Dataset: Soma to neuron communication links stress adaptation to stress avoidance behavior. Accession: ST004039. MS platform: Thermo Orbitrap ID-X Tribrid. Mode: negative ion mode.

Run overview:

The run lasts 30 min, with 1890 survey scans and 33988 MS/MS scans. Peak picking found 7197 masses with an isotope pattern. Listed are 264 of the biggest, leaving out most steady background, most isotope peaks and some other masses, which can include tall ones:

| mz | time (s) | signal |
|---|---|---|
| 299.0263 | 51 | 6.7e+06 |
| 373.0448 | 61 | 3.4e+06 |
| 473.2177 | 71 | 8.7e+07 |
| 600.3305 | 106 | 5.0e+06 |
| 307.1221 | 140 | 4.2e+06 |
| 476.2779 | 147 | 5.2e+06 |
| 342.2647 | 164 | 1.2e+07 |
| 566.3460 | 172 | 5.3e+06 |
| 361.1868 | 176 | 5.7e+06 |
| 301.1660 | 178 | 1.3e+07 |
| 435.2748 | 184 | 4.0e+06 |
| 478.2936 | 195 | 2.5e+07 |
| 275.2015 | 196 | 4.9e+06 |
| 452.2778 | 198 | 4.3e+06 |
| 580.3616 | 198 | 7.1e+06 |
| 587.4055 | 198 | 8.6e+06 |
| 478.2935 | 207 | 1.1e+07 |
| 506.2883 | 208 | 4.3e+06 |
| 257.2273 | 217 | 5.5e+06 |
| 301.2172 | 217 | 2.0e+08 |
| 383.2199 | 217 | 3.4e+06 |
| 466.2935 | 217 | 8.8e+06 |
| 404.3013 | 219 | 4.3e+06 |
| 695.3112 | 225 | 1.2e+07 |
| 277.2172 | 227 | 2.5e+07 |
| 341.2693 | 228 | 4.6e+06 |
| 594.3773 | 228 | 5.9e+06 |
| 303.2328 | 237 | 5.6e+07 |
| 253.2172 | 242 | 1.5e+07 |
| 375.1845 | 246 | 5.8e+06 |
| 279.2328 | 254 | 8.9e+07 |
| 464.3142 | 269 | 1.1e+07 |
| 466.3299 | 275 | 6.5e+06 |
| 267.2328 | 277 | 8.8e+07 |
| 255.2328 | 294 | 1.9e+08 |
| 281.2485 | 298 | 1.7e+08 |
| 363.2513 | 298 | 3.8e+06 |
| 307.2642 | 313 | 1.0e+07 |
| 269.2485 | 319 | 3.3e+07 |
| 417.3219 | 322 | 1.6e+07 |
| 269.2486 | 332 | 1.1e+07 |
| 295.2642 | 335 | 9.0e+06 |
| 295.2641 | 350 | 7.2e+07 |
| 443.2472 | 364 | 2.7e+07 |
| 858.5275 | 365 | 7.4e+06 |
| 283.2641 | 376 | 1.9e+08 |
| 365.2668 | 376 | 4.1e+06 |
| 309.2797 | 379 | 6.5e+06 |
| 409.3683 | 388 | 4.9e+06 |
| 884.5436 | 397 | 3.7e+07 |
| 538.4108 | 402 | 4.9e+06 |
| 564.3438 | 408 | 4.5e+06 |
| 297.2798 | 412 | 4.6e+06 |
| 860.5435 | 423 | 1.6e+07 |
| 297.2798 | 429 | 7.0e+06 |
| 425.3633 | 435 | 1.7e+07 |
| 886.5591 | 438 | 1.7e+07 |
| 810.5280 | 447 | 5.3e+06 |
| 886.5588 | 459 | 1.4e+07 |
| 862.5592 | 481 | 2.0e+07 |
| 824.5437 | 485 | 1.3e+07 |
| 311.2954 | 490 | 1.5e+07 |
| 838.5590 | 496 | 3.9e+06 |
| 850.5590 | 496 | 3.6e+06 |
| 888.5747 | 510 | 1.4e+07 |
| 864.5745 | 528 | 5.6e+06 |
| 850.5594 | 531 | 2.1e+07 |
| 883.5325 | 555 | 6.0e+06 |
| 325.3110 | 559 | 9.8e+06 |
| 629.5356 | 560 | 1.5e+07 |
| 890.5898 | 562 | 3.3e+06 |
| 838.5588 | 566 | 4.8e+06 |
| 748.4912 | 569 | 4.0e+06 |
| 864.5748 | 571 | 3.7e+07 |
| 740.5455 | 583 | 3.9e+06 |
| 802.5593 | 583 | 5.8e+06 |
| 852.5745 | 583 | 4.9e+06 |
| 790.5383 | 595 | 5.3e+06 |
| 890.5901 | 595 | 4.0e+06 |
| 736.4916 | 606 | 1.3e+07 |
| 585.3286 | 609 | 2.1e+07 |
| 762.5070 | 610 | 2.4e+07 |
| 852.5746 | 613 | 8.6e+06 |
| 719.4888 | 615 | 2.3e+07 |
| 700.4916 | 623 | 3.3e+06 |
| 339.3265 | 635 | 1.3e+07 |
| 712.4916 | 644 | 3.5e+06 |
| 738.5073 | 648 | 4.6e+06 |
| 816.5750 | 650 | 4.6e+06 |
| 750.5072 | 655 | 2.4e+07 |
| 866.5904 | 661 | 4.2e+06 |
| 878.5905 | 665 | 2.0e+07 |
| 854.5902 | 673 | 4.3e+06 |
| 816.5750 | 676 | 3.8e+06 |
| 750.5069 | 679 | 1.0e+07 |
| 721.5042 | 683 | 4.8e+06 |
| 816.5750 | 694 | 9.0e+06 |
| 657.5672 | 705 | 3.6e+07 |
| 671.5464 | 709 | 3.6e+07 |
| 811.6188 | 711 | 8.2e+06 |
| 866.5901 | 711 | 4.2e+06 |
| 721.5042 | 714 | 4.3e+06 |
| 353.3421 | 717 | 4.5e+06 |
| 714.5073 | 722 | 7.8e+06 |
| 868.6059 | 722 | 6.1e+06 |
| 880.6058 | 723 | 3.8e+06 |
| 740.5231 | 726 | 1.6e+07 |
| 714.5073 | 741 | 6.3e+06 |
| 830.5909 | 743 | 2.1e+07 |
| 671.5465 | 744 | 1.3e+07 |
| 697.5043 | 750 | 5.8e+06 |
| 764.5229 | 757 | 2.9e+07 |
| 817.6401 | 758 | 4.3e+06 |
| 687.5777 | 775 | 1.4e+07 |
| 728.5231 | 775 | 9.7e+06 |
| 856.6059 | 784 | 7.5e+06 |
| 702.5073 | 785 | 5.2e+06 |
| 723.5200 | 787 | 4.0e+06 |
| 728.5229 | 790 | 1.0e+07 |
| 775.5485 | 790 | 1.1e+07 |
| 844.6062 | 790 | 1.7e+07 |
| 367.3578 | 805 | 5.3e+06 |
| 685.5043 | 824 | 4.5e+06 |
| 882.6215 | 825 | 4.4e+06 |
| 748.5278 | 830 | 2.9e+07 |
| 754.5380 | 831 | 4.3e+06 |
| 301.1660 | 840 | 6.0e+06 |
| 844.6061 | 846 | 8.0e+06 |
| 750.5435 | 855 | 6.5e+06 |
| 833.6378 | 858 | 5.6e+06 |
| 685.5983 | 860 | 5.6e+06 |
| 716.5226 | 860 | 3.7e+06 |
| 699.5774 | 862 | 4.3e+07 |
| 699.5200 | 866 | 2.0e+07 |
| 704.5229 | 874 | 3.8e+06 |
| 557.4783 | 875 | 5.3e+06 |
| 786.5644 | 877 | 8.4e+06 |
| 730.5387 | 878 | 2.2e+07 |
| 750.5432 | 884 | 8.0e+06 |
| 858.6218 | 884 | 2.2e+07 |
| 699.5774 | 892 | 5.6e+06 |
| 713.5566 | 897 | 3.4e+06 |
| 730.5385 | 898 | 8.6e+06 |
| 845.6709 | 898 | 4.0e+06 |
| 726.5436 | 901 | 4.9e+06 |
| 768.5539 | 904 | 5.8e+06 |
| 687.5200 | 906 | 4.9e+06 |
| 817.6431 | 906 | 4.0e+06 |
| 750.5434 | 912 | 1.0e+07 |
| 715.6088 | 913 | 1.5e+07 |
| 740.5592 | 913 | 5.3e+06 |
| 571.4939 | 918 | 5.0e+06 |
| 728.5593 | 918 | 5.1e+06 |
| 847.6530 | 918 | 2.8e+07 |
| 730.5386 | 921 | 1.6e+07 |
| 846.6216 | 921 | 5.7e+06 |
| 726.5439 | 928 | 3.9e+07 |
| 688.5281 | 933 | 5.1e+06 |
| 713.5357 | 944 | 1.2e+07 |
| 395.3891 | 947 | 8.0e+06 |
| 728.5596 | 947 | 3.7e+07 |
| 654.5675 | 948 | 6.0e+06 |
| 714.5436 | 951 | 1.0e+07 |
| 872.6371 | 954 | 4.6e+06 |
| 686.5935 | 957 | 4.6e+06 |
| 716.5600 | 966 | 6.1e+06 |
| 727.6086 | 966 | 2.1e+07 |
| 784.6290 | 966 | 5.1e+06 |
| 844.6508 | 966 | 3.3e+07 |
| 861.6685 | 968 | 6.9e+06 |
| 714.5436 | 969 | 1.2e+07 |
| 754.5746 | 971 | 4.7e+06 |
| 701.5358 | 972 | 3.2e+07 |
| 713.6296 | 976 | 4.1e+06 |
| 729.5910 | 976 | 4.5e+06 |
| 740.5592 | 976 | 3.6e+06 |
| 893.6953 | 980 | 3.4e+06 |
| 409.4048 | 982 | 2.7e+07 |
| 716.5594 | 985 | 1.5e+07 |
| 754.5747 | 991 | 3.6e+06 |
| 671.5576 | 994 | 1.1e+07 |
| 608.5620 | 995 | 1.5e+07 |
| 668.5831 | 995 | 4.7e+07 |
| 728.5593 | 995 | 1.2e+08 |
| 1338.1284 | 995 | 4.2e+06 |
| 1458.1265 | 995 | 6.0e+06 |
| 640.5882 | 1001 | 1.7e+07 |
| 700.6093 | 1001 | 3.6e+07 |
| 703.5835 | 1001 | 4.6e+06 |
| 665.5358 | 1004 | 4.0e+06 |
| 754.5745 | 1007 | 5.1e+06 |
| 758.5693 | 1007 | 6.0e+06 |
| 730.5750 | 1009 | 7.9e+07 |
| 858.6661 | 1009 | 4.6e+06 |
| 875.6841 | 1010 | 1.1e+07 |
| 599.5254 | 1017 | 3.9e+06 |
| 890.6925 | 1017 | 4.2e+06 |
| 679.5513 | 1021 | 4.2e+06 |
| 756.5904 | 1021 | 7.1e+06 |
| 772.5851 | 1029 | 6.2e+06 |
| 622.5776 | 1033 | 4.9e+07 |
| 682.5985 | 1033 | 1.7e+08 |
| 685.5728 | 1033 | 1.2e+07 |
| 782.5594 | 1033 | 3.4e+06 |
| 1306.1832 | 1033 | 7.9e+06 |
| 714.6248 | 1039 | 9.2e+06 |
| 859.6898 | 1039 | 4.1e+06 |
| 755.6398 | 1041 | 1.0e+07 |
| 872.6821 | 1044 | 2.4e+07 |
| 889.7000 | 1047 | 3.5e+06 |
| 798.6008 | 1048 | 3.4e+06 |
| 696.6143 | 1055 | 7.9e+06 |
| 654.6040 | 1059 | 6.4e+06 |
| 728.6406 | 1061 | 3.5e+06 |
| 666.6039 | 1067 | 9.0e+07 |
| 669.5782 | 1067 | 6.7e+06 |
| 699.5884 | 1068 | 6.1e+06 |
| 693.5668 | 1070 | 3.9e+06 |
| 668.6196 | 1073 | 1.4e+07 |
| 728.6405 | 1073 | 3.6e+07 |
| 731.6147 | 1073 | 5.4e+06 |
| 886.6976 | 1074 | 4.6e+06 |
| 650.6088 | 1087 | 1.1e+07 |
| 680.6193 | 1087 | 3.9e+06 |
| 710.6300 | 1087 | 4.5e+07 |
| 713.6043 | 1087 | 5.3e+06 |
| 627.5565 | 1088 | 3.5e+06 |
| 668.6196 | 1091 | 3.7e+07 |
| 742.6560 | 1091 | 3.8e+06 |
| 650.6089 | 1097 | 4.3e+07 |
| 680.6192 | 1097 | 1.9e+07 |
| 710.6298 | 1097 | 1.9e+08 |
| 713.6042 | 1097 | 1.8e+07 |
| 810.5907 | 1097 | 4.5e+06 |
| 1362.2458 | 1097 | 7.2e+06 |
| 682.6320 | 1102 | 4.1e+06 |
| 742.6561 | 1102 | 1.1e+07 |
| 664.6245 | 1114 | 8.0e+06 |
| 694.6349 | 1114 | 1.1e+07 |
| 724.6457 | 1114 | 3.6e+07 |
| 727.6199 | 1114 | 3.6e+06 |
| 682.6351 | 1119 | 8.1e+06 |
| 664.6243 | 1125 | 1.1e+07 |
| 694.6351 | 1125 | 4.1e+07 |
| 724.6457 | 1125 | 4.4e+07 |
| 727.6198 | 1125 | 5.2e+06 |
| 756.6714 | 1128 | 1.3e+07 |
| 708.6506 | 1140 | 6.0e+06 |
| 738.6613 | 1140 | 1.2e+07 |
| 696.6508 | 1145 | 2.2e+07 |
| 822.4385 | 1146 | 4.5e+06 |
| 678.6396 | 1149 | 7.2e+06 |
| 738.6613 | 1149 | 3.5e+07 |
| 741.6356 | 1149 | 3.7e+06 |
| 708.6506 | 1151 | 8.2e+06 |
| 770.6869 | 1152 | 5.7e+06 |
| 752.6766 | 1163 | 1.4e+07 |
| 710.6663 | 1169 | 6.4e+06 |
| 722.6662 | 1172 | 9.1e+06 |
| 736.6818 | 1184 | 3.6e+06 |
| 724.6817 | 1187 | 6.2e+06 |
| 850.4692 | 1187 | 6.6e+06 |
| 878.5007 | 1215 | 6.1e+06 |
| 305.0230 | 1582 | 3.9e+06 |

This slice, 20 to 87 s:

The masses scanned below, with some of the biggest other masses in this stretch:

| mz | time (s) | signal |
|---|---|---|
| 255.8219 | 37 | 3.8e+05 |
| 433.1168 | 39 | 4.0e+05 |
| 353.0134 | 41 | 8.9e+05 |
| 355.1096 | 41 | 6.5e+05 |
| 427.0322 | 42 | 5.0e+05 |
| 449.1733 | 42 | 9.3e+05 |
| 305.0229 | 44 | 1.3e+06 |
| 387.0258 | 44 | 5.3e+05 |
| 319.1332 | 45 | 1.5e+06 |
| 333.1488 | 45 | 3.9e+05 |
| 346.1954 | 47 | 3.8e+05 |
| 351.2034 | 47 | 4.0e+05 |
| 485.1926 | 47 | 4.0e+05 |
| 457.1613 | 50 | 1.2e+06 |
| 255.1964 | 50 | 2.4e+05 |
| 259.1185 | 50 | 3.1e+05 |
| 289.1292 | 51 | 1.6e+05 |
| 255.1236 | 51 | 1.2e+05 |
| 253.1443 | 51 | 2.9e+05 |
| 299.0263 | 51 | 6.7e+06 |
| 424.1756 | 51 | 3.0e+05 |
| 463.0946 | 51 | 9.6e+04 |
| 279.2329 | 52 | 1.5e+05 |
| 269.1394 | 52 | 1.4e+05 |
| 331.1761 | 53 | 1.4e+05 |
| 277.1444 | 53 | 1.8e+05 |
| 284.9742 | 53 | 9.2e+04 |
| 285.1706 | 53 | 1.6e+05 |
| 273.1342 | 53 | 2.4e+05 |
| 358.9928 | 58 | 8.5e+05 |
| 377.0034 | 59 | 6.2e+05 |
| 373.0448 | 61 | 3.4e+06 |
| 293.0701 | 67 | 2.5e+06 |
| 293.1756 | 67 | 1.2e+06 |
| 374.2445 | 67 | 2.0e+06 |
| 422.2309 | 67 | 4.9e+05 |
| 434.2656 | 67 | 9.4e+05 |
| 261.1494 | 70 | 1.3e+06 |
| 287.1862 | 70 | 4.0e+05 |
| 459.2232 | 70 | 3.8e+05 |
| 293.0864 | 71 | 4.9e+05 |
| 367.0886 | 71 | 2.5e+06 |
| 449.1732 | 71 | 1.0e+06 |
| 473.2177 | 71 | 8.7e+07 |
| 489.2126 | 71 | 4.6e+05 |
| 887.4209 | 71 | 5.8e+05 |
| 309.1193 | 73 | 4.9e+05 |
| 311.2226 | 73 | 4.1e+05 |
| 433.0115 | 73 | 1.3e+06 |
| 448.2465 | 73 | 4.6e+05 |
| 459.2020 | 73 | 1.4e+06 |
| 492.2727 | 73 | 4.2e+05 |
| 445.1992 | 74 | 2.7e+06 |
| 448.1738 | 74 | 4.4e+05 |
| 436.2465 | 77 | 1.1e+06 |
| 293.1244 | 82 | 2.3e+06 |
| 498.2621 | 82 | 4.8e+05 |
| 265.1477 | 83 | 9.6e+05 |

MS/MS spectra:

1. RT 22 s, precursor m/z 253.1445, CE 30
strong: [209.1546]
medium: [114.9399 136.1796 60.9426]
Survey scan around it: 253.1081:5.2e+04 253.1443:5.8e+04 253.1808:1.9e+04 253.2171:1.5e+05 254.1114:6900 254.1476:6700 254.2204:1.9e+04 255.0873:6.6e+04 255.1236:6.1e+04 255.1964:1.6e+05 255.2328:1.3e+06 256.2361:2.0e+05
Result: Ion C14H21O4-, likely [M-H]- of C14H22O4; structure open. The spectrum may be mixed.
Peak formulas, by exact mass:
m/z 209.1546 C13H21O2- loss of CO2
Structure candidates for C14H22O4 [M-H]-, most likely first:
0.26 C=C1C(=O)OC(CCCCCCCC)C1C(=O)O
0.03 4-methyl-2-octyl-5-oxo-2H-furan-3-carboxylic acid, CCCCCCCCC1OC(=O)C(C)=C1C(=O)O
0.71 something else

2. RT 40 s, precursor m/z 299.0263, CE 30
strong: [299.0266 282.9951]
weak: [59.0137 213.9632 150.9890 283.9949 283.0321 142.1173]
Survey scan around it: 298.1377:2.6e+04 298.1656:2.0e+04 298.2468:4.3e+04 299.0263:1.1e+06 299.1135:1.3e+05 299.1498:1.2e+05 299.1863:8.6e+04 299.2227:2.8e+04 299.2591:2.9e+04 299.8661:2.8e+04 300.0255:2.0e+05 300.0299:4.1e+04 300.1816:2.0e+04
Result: Candidate ion formulas, none certain: C9H7N4O8-, score 0.82. The first would be C9H8N4O8 as [M-H]-. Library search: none.

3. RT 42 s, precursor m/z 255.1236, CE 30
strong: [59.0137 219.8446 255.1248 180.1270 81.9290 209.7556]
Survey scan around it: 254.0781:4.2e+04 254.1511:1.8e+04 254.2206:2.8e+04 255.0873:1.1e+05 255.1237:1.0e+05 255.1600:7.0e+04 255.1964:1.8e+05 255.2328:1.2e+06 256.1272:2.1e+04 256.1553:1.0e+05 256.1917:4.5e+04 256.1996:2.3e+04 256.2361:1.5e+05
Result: Best ion formula, uncertain: C13H19O5-. The spectrum may be mixed.

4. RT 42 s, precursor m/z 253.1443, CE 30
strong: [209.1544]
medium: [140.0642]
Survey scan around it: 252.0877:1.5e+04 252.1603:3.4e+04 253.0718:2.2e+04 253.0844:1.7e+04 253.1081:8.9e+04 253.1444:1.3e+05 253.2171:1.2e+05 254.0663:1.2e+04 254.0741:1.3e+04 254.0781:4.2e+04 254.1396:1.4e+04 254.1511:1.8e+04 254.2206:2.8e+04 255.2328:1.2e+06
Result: Ion C14H21O4-, likely [M-H]- of C14H22O4; structure open. This scan alone may not settle the call. The spectrum may be mixed.
Peak formulas, by exact mass:
m/z 209.1544 C13H21O2- loss of CO2
Structure candidates for C14H22O4 [M-H]-, most likely first:
0.23 C=C1C(=O)OC(CCCCCCCC)C1C(=O)O
0.04 4-methyl-2-octyl-5-oxo-2H-furan-3-carboxylic acid, CCCCCCCCC1OC(=O)C(C)=C1C(=O)O
0.73 something else

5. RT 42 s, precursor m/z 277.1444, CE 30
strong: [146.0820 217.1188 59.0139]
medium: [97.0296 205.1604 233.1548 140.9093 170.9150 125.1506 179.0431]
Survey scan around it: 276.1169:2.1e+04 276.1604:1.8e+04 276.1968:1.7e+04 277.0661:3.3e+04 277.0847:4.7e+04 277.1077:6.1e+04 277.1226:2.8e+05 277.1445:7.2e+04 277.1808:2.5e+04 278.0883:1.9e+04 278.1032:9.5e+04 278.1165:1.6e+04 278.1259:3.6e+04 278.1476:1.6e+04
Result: Best ion formula, uncertain: C16H21O4-. Much of the strong signal is not assigned to this ion. The spectrum may be mixed.

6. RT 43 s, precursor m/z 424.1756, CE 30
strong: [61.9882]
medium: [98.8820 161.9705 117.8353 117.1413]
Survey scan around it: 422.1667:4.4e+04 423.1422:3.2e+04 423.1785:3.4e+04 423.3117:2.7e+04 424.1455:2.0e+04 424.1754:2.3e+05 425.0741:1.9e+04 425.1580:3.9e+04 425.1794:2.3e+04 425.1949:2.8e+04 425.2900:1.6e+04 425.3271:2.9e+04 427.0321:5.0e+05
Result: Candidate ion formulas, none certain: C24H26NO6-, score 0.54. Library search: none.

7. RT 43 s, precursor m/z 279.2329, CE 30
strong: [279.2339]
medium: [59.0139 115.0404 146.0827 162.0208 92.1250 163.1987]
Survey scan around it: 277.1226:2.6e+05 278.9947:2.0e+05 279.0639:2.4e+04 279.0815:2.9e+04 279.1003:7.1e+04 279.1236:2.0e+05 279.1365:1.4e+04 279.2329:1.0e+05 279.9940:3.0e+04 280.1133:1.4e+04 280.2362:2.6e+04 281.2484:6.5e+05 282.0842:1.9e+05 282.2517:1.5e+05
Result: Ion formula C18H31O2-; adduct and structure open. This scan alone may not settle the call. The spectrum may be mixed.

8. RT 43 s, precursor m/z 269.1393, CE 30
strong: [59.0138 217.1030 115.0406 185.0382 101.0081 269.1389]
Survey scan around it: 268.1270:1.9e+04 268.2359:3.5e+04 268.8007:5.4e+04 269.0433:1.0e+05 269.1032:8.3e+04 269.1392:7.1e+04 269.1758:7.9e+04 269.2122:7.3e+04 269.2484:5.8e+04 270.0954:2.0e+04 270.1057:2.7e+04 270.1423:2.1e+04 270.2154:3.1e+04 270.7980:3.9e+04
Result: Best ion formula, uncertain: C14H21O5-. The spectrum may be mixed.

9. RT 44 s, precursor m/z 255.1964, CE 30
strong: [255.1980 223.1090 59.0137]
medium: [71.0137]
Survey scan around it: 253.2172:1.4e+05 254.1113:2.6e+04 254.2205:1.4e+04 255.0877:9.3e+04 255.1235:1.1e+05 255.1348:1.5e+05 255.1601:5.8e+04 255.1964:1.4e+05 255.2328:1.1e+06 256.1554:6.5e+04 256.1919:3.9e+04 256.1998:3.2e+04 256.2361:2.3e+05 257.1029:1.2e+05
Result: Best ion formula, uncertain: C15H27O3-. The spectrum may be mixed.

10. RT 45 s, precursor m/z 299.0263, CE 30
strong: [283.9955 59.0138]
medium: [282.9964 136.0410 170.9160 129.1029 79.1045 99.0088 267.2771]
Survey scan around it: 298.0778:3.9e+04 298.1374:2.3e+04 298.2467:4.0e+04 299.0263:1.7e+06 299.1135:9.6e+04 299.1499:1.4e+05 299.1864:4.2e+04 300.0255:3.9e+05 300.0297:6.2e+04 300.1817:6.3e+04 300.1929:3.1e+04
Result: No confident formula. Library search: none.

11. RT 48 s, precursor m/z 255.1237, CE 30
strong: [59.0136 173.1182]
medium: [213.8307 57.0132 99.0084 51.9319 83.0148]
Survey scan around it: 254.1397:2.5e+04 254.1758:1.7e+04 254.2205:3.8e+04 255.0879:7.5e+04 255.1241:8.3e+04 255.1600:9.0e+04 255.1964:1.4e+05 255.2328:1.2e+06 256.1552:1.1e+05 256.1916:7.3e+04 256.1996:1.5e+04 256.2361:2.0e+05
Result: Best ion formula, uncertain: C13H19O5-. The spectrum may be mixed.
Peak formulas, by exact mass:
m/z 173.1182 C9H17O3- loss of C4H2O2
m/z 99.0084 C4H3O3-
m/z 83.0148 C4H3O2-
m/z 59.0136 C2H3O2-

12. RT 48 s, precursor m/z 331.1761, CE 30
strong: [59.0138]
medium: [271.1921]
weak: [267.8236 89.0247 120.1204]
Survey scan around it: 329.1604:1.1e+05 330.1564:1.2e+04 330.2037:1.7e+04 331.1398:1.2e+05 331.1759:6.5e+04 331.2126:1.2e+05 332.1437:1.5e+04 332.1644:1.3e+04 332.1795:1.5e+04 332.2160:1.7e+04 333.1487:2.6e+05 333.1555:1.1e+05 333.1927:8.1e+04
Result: Best ion formula, uncertain: C16H27O7-. The spectrum may be mixed.
Peak formulas, by exact mass:
m/z 89.0247 C3H5O3-
m/z 59.0138 C2H3O2-

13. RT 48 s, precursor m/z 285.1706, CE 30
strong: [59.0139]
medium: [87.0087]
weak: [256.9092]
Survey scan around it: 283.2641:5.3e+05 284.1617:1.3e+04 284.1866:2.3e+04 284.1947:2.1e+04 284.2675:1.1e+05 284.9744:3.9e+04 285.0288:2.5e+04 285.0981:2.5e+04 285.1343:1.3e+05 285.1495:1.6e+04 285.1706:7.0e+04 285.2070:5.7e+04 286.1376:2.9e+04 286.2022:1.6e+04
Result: Best ion formula, uncertain: C15H25O5-. The spectrum may be mixed.
Peak formulas, by exact mass:
m/z 87.0087 C3H3O3-
m/z 59.0139 C2H3O2-

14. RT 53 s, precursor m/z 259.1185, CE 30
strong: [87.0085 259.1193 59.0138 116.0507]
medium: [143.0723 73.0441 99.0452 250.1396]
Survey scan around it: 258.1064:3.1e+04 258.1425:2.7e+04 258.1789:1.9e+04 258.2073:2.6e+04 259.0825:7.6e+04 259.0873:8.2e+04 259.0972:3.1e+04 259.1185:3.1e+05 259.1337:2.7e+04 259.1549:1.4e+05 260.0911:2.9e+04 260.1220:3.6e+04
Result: Ion formula C12H19O6-; adduct and structure open.
Peak formulas, by exact mass:
m/z 259.1193 C12H19O6- precursor
m/z 143.0723 C7H11O3-
m/z 99.0452 C5H7O2-
m/z 87.0085 C3H3O3-
m/z 59.0138 C2H3O2-

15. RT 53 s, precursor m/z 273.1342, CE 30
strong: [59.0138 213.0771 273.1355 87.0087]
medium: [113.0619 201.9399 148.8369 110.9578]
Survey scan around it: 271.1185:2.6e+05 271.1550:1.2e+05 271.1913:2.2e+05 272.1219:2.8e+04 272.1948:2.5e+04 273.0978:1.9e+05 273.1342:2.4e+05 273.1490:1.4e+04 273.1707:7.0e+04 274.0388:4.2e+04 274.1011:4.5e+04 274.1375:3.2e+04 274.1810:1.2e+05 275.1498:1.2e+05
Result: Ion formula C13H21O6-; adduct and structure open.
Peak formulas, by exact mass:
m/z 273.1355 C13H21O6- precursor
m/z 213.0771 C10H13O5- loss of C3H8O
m/z 87.0087 C3H3O3-
m/z 59.0138 C2H3O2-

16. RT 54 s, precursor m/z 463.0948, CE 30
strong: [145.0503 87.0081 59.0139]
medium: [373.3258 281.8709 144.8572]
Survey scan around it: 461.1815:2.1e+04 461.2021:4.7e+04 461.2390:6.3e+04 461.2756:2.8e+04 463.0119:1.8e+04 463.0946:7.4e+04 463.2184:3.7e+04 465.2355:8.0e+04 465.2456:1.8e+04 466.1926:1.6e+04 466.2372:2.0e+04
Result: No confident formula. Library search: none.

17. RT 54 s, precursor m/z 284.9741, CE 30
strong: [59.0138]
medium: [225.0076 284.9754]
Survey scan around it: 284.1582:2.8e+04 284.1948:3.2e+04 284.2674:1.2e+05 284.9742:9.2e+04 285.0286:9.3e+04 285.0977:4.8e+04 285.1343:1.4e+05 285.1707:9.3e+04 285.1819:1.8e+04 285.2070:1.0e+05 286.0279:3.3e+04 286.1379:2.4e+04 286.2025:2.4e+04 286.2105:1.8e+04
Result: Candidate ion formulas, none certain: C7H9O8S2-, score 0.17; C10H6ClN2O4S-, score 0.11. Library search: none. The spectrum may be mixed.

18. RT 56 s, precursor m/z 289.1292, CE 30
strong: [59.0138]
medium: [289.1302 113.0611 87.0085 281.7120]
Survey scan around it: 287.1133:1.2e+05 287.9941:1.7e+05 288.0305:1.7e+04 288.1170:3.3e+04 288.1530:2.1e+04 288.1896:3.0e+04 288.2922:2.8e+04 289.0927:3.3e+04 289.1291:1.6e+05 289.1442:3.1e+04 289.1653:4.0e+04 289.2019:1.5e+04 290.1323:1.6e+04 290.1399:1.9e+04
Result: Ion formula C13H21O7-; adduct and structure open.
Peak formulas, by exact mass:
m/z 289.1302 C13H21O7- precursor
m/z 113.0611 C6H9O2-
m/z 87.0085 C3H3O3-
m/z 59.0138 C2H3O2-

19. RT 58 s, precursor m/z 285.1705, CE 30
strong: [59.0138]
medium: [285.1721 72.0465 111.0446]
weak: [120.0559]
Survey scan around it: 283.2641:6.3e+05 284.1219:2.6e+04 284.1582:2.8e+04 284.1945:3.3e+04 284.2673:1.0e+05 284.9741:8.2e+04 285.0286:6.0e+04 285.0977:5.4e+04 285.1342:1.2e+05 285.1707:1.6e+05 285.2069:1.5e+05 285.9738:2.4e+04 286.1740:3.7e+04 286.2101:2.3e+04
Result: Ion C15H25O5-, likely [M-H]- of C15H26O5; structure open. The spectrum may be mixed.
Peak formulas, by exact mass:
m/z 285.1721 C15H25O5- precursor
m/z 111.0446 C6H7O2-
m/z 59.0138 C2H3O2-

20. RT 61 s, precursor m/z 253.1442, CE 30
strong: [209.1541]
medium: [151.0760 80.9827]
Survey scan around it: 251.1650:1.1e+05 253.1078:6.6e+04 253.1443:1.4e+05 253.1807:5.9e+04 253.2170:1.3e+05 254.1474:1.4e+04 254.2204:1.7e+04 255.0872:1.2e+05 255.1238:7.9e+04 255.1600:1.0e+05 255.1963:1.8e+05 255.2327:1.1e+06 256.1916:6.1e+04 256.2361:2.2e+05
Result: Ion formula C14H21O4-; adduct and structure open.
Peak formulas, by exact mass:
m/z 209.1541 C13H21O2- loss of CO2
m/z 151.0760 C9H11O2-

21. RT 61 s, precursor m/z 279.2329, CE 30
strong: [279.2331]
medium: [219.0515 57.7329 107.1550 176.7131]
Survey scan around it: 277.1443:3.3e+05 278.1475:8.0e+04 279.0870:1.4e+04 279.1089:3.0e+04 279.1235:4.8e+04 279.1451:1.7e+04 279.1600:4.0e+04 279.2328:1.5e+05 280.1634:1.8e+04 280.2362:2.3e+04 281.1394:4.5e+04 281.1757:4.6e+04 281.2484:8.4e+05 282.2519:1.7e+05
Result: Best ion formula, uncertain: C18H31O2-. This ion alone may not settle the call. The spectrum may be mixed.

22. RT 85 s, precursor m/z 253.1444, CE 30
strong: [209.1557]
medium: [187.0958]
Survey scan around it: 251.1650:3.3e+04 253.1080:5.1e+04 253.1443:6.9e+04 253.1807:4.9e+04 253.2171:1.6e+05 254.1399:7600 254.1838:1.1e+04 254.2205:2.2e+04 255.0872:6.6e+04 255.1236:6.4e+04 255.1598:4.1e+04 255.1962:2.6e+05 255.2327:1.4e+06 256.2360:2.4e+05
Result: Ion formula C14H21O4-; adduct and structure open. This scan alone may not settle the call. The spectrum may be mixed.

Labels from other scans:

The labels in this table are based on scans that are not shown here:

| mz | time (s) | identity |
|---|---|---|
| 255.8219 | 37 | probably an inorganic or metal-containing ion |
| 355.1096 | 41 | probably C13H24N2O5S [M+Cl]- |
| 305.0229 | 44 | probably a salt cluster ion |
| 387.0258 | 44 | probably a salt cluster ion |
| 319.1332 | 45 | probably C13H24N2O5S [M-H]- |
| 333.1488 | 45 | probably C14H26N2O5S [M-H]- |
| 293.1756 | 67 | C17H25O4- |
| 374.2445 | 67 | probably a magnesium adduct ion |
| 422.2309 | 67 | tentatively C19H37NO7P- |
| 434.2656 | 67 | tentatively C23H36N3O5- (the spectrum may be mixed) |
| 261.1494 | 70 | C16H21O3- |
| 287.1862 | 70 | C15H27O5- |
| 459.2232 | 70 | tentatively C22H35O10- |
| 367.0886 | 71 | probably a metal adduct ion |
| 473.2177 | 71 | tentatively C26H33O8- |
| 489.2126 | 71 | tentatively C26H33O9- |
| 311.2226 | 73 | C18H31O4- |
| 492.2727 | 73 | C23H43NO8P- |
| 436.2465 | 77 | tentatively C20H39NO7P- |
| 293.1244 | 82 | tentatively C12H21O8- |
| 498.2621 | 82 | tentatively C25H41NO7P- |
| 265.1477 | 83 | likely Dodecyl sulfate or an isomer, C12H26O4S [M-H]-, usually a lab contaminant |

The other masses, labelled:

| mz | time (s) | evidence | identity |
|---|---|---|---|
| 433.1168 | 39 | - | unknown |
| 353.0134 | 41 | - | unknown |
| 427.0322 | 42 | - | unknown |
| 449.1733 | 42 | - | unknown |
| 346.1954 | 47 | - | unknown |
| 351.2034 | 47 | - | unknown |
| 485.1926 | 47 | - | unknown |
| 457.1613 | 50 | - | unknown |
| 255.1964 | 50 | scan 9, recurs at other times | tentatively C15H27O3- (the spectrum may be mixed) (perhaps background, or a peak's tail) |
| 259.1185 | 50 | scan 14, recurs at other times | C12H19O6- (perhaps background, or a peak's tail) |
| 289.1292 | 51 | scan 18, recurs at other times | C13H21O7- (perhaps background, or a peak's tail) |
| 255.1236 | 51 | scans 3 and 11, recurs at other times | tentatively C13H19O5- (the spectrum may be mixed) (perhaps background, or a peak's tail) |
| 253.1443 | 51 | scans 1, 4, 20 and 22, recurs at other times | probably C14H22O4 [M-H]- (the spectrum may be mixed) (perhaps background, or a peak's tail) |
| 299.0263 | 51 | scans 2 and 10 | unknown |
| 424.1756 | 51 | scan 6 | unknown |
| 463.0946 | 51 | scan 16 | unknown |
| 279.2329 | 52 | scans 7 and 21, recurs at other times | probably C18H31O2- (the spectrum may be mixed) (perhaps background, or a peak's tail) |
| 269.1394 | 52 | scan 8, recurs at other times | tentatively C14H21O5- (the spectrum may be mixed) (perhaps background, or a peak's tail) |
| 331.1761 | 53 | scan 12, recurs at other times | tentatively C16H27O7- (the spectrum may be mixed) (perhaps background, or a peak's tail) |
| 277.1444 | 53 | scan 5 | tentatively C16H21O4- (the spectrum may be mixed) |
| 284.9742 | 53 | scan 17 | unknown |
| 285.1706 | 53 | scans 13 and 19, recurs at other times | probably C15H26O5 [M-H]- (the spectrum may be mixed) (perhaps background, or a peak's tail) |
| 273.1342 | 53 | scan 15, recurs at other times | C13H21O6- (perhaps background, or a peak's tail) |
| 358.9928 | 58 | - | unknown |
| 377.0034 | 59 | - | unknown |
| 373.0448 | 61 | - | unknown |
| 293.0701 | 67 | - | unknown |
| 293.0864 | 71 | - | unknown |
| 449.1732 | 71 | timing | probably [M+Cl]- of the molecule that gives 473.2177 (tentatively C24H30O6) |
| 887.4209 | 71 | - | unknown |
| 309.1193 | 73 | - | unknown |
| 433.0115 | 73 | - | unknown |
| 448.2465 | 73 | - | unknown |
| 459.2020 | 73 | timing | probably [M+HCOO]- of the molecule that gives 473.2177 (tentatively C24H30O6) |
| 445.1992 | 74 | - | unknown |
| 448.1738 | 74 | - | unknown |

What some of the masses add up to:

- At 71 s, 3 masses probably come from one molecule, C24H30O6: 473.2177 [M+CH3COO]-, 459.2020 [M+HCOO]- and 449.1732 [M+Cl]-.